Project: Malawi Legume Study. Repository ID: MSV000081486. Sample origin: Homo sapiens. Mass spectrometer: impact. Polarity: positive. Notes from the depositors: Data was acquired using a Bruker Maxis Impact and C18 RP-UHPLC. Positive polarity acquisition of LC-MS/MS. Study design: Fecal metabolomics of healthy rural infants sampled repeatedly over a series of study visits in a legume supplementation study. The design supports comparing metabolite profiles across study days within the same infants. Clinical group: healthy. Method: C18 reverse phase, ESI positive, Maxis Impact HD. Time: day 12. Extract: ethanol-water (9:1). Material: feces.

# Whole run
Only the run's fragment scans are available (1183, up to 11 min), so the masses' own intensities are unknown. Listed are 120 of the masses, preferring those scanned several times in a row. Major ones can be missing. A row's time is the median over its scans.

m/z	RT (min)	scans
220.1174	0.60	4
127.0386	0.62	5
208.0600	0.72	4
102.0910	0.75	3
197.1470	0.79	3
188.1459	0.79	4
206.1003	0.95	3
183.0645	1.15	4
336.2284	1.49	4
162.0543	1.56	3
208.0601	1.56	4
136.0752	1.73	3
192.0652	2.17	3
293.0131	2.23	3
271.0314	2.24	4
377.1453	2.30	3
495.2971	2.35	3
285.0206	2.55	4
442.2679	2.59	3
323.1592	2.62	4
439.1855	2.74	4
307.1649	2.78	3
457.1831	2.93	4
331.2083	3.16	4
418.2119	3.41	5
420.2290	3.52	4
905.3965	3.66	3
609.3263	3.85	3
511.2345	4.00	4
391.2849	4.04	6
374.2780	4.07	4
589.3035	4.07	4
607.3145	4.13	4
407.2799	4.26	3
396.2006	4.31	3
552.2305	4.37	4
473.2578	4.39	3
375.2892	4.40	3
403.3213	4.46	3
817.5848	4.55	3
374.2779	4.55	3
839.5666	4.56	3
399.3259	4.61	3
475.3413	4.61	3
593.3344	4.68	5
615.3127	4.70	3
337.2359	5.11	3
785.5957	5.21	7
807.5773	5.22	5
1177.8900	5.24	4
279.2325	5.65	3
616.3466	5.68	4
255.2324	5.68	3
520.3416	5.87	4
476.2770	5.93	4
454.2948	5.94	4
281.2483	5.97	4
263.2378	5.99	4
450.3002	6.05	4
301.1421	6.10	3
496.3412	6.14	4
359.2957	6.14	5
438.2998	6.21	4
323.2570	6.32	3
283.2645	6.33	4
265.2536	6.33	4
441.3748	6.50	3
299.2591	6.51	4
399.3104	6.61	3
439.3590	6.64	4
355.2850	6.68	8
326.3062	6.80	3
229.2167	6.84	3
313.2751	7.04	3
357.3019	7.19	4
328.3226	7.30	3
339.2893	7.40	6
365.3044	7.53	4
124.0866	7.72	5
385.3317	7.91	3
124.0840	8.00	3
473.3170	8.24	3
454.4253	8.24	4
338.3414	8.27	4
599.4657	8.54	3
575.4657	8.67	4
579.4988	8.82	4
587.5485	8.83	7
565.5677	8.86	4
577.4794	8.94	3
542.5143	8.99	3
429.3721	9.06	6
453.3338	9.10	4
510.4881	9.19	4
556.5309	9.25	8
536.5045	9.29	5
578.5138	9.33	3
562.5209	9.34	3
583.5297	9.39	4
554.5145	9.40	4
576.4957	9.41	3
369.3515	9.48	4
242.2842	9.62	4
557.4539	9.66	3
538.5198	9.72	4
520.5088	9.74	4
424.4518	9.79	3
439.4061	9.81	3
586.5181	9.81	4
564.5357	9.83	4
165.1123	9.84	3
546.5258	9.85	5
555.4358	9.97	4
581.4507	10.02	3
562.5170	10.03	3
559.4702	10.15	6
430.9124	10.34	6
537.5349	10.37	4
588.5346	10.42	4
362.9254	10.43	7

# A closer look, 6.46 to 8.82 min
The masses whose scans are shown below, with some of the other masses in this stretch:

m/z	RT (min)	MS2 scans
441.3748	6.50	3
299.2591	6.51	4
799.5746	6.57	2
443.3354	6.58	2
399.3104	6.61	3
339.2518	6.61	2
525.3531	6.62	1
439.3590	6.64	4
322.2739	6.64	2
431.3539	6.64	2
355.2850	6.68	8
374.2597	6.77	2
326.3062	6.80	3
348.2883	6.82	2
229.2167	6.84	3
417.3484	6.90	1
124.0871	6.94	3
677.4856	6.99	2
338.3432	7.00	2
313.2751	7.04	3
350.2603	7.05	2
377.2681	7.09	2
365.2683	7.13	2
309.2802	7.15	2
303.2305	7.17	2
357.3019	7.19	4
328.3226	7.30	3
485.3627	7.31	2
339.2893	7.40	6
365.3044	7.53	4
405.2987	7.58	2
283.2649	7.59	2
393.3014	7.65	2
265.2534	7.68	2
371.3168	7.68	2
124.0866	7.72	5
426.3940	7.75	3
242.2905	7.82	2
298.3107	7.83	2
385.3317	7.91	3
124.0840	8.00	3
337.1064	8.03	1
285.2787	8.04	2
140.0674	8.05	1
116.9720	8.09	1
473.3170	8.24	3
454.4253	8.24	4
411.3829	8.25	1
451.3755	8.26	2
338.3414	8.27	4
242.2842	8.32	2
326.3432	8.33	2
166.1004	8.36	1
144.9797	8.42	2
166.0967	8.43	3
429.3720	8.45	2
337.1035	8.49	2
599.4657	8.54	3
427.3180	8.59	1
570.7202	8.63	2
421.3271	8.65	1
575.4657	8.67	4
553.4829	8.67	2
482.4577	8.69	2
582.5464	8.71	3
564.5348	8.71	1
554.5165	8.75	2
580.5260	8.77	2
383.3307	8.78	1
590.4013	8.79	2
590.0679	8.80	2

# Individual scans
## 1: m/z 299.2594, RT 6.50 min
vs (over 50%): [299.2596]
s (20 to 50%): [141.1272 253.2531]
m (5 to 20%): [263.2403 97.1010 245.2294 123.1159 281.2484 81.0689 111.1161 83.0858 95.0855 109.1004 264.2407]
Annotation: C18H35O3+; most likely C18H34O3 as [M+H]+. No structure assigned. Estimated probability 0.87.
Annotated peaks: 81.0689: C6H9+; 83.0858: C6H11+; 95.0855: C7H11+; 97.1010: C7H13+; 109.1004: C8H13+; 111.1161: C8H15+; 123.1159: C9H15+; 141.1272: C9H17O+; 253.2531: C17H33O+; 281.2484: C18H33O2+; 299.2596: precursor
Structure candidates for C18H34O3 [M+H]+, most likely first: 10-Oxooctadecanoic acid, CCCCCCCCC(=O)CCCCCCCCC(=O)O, p=26%; FA 18:1+1O, CCCCCCCCC1OC1CCCCCCCC(=O)O, p=5%; something else, p=69%

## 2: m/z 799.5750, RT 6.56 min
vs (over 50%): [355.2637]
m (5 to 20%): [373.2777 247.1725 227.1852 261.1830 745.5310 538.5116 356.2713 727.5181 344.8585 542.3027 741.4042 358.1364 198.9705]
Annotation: Tentative composition C48H79O9+. Estimated probability 0.65.
Annotated peaks: 261.1830: C17H25O2+; 355.2637: C24H35O2+; 727.5181: C44H71O8+; 745.5310: C44H73O9+
Structure candidates for C48H78O9 [M+H]+, most likely first: CC(CCC(=O)OC1CCC2(C)C(C1)CC(O)C1C2CC(O)C2(C)C(C(C)CCC(=O)O)CCC12)C1CCC2C3C(O)CC4CC(O)CCC4(C)C3CC(O)C12C, p=32%; something else, p=68%

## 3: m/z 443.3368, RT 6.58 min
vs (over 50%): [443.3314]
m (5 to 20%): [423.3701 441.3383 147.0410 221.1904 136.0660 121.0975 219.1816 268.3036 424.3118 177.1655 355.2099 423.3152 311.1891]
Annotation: Tentative composition C23H48NaO6+. This ion alone may not settle the call.

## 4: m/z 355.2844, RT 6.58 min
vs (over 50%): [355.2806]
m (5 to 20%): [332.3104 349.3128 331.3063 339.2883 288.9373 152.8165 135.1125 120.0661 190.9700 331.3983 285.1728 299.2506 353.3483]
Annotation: The ion is C21H39O4+. This scan alone may not settle the call.

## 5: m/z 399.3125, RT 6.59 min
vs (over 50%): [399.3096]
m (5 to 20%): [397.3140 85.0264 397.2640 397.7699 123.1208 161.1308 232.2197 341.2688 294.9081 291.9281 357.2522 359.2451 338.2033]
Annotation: Tentative composition C21H44NaO5+. This ion alone may not settle the call.

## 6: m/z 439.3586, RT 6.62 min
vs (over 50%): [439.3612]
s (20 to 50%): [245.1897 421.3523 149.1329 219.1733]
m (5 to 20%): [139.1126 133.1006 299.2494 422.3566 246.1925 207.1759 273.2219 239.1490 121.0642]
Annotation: The ion is C30H47O2+.

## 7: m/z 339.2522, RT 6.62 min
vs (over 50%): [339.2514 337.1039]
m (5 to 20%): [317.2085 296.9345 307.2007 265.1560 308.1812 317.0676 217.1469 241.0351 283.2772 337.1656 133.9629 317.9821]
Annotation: Tentative composition C20H35O4+. This scan alone may not settle the call.

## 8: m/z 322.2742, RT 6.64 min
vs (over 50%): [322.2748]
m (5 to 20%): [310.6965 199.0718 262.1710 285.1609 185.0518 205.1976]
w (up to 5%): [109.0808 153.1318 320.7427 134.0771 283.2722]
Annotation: Tentative composition C20H36NO2+. This scan alone may not settle the call.

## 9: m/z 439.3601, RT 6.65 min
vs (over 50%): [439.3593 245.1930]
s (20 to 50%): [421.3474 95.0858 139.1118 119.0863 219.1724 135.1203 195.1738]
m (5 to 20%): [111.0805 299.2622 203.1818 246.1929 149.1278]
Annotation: Tentative composition C30H47O2+. Estimated probability 0.53.
Annotated peaks: 95.0858: C7H11+; 111.0805: C7H11O+; 119.0863: C9H11+; 139.1118: C9H15O+; 195.1738: C13H23O+; 219.1724: C15H23O+; 421.3474: C30H45O+; 439.3593: precursor

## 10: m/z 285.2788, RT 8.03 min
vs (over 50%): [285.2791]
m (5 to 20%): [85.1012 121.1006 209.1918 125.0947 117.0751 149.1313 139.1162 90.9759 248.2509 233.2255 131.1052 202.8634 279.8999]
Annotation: Tentative composition C18H37O2+.

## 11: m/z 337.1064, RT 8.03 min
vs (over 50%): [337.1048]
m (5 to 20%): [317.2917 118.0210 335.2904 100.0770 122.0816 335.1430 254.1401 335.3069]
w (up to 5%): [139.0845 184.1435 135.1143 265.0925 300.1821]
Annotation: Tentative composition C18H18NaO5+. This scan alone may not settle the call.

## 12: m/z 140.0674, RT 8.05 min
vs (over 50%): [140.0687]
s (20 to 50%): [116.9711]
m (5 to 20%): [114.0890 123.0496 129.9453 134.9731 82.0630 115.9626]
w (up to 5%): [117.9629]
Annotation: Tentative composition C5H11NNaO2+. This scan alone may not settle the call.

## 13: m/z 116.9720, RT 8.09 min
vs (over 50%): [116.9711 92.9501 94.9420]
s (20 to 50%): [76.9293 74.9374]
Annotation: Likely inorganic or metal-containing ion. Estimated probability 0.80.

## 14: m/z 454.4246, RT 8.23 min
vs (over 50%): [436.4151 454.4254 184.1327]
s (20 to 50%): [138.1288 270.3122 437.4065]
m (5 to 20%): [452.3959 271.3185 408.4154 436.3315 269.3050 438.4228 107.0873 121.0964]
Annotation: Tentative composition C28H56NO3+. Estimated probability 0.55.
Annotated peaks: 138.1288: C9H16N+; 184.1327: C10H18NO2+; 436.4151: C28H54NO2+; 454.4254: precursor

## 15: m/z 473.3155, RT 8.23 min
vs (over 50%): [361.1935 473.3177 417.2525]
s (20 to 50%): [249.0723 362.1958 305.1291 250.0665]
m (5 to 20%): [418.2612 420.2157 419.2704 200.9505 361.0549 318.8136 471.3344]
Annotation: C29H46O3P+; most likely C29H45O3P as [M+H]+. No structure assigned. Estimated probability 0.88. Likely class: Benzene and substituted derivatives. This scan alone may not settle the call.
Annotated peaks: 305.1291: C17H22O3P+; 361.1935: C21H30O3P+; 417.2525: C25H38O3P+; 419.2704: C25H40O3P+; 473.3177: precursor
Structure candidates for C29H45O3P [M+H]+, most likely first: CC(C)(C)c1ccc(OP(C)(=O)Oc2ccc(C(C)(C)C)cc2C(C)(C)C)c(C(C)(C)C)c1, p=22%; bis(2,4-ditert-butylphenyl) methyl phosphite, COP(Oc1ccc(C(C)(C)C)cc1C(C)(C)C)Oc1ccc(C(C)(C)C)cc1C(C)(C)C, p=12%; Cc1cc(C(C)(C)C)c(OP(O)Oc2ccc(C(C)(C)C)cc2C(C)(C)C)c(C(C)(C)C)c1, p=10%; something else, p=56%

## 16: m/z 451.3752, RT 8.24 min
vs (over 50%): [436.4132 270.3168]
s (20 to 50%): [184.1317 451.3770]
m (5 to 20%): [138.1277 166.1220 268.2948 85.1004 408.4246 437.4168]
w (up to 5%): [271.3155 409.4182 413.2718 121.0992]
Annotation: The ion is C26H52NaO4+. This ion alone may not settle the call. Some main peaks are unassigned, so the spectrum may be mixed.

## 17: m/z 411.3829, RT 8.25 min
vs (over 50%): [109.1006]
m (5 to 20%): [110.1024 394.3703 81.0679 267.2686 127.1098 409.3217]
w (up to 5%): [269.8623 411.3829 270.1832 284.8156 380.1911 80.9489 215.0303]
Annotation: Tentative composition C26H51O3+. This scan alone may not settle the call. Estimated probability 0.87.
Annotated peaks: 109.1006: C8H13+; 267.2686: C18H35O+; 411.3829: precursor

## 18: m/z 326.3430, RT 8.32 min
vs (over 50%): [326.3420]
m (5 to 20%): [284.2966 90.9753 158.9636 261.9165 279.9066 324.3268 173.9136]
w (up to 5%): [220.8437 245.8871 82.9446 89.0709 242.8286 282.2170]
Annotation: Tentative composition C21H44NO+.

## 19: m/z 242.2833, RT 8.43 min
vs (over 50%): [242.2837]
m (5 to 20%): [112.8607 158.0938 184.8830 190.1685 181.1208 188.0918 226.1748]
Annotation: The ion is C16H36N+. This scan alone may not settle the call.

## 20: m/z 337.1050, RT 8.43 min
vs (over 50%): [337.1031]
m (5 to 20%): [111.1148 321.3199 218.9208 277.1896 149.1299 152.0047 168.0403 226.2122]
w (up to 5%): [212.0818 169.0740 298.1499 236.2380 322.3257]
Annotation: Tentative composition C18H18NaO5+. This scan alone may not settle the call.

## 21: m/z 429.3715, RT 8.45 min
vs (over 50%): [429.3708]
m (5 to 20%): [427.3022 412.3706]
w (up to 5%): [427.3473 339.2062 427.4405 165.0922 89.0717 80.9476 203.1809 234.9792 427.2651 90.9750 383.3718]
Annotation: Tentative composition C29H49O2+. This scan alone may not settle the call.

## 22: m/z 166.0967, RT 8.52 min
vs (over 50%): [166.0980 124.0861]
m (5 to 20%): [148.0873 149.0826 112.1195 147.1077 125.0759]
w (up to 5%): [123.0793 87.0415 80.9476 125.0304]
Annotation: C8H12N3O+; most likely C8H11N3O as [M+H]+. No structure assigned. Estimated probability 0.84.
Annotated peaks: 124.0861: C6H10N3+; 148.0873: C8H10N3+; 166.0980: precursor
Structure candidates for C8H11N3O [M+H]+, most likely first: N-(2,4-diaminophenyl)acetamide, CC(=O)Nc1ccc(N)cc1N, p=7%; CC(=O)Nc1nc(N)ccc1C (in silico), p=4%; CC(=O)Nc1ccc(C)c(N)n1 (in silico), p=3%; CC(=O)Nc1cc(C)cc(N)n1 (in silico), p=3%; something else, p=83%

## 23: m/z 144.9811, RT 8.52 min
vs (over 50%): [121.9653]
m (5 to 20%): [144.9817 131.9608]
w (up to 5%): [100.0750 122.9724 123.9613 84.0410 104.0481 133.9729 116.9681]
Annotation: Likely inorganic or metal-containing ion. Estimated probability 0.80.

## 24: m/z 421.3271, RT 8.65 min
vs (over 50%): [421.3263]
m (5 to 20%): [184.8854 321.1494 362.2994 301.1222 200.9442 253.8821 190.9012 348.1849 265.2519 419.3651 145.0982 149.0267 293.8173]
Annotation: Tentative composition C24H46NaO4+. This ion alone may not settle the call.

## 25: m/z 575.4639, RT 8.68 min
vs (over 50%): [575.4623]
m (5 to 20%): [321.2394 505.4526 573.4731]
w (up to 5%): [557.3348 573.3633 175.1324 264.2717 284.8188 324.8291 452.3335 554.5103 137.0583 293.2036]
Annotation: Not annotated.

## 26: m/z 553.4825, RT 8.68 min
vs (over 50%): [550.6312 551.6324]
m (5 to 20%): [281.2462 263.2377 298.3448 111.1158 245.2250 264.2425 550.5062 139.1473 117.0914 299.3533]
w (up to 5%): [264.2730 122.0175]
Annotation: Low-mass fragments fit 139.1473 C10H19+, 111.1158 C8H15+.

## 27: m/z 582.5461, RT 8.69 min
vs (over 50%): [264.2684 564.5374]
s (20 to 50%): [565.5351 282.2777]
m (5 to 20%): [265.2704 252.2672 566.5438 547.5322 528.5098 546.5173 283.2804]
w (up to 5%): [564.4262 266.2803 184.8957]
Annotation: A weak lead: Cer 36:1;O3, C36H71NO4, [M+H]+. This scan alone may not settle the call. Estimated probability 0.62.
Annotated peaks: 252.2672: C17H34N+; 264.2684: C18H34N+; 282.2777: C18H36NO+; 564.5374: C36H70NO3+

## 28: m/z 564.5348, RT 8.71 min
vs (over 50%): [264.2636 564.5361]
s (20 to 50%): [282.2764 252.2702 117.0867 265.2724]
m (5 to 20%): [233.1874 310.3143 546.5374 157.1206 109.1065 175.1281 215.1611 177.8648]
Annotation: Comes out with scan 27, and together they fit one molecule, C36H71NO4, as [M+H]+ there and [M+H-H2O]+ here. The ion is then C36H70NO3+.

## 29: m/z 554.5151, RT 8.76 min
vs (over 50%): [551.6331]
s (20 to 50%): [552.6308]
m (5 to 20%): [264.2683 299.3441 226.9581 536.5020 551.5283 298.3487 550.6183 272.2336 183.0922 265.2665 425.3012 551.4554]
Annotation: Tentative composition C34H68NO4+. Some main peaks are unassigned, so the spectrum may be mixed.

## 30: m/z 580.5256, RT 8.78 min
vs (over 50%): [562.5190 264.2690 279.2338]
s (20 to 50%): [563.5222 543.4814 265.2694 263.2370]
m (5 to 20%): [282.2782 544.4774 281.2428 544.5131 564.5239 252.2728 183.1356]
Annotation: A weak lead: Cer 36:2;O3, C36H69NO4, [M+H]+. This scan alone may not settle the call. Estimated probability 0.66.
Annotated peaks: 263.2370: C18H31O+; 264.2690: C18H34N+; 279.2338: C18H31O2+; 282.2782: C18H36NO+; 544.5131: C36H66NO2+; 562.5190: C36H68NO3+

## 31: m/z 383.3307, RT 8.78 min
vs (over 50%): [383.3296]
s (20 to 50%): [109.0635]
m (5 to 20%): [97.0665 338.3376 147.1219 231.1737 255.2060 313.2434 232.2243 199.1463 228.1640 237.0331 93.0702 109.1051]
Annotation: Tentative composition C27H43O+.

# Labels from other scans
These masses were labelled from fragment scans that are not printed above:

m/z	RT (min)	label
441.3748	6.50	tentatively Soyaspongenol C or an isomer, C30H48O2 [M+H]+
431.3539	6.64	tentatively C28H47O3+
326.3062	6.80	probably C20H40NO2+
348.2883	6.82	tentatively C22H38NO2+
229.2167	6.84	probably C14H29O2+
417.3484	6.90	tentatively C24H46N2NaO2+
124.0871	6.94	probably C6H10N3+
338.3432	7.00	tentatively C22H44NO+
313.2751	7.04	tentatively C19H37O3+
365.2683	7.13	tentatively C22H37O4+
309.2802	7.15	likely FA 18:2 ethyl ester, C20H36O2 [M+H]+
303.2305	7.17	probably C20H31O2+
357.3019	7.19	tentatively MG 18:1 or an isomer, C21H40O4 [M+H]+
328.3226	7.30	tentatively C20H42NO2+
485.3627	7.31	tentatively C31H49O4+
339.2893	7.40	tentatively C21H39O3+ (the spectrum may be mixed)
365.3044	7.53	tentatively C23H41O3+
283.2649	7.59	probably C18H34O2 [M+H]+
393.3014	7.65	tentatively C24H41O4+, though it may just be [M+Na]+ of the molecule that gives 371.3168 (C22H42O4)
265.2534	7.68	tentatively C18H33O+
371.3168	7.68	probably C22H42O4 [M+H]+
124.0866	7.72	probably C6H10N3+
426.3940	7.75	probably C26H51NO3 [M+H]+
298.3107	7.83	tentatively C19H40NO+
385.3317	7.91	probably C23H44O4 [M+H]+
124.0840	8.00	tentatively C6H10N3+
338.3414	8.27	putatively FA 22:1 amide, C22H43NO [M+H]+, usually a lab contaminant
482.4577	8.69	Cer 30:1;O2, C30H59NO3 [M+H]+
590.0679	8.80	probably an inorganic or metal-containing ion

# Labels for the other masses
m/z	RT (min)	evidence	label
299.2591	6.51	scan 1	probably C18H34O3 [M+H]+
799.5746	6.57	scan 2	tentatively C48H79O9+
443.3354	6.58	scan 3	tentatively C23H48NaO6+
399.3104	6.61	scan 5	tentatively C21H44NaO5+
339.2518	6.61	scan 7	tentatively C20H35O4+
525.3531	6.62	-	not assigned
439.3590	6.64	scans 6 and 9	probably C30H47O2+
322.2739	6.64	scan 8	tentatively C20H36NO2+
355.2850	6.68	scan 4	probably C21H39O4+
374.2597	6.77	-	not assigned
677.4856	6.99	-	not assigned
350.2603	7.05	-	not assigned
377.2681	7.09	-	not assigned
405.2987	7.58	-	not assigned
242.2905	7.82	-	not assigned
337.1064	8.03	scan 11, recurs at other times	tentatively C18H18NaO5+ (perhaps background, or a peak's tail)
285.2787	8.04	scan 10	tentatively C18H37O2+
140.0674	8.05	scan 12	tentatively C5H11NNaO2+
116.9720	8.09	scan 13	probably an inorganic or metal-containing ion
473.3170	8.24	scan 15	probably C29H45O3P [M+H]+
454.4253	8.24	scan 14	tentatively C28H56NO3+
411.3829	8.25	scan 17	tentatively C26H51O3+
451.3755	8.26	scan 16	probably C26H52NaO4+ (the spectrum may be mixed)
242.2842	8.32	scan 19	probably C16H36N+
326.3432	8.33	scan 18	tentatively C21H44NO+
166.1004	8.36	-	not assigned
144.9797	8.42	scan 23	probably an inorganic or metal-containing ion
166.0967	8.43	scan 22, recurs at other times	probably C8H11N3O [M+H]+ (perhaps background, or a peak's tail)
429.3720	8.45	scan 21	tentatively C29H49O2+
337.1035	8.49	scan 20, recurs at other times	tentatively C18H18NaO5+ (perhaps background, or a peak's tail)
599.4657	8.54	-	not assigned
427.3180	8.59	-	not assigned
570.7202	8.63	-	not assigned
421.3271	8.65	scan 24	tentatively C24H46NaO4+
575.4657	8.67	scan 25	not assigned
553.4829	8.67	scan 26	not assigned
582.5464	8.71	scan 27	tentatively Cer 36:1;O3, C36H71NO4 [M+H]+
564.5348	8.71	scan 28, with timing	probably [M+H-H2O]+ of the molecule that gives 582.5464 (tentatively Cer 36:1;O3)
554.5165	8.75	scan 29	tentatively C34H68NO4+ (the spectrum may be mixed)
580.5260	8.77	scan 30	tentatively Cer 36:2;O3, C36H69NO4 [M+H]+
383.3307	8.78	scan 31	tentatively C27H43O+
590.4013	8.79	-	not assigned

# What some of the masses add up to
- At 8.71 min, 2 masses probably come from one molecule, tentatively Cer 36:1;O3 (C36H71NO4): 582.5464 [M+H]+ and 564.5348 [M+H-H2O]+.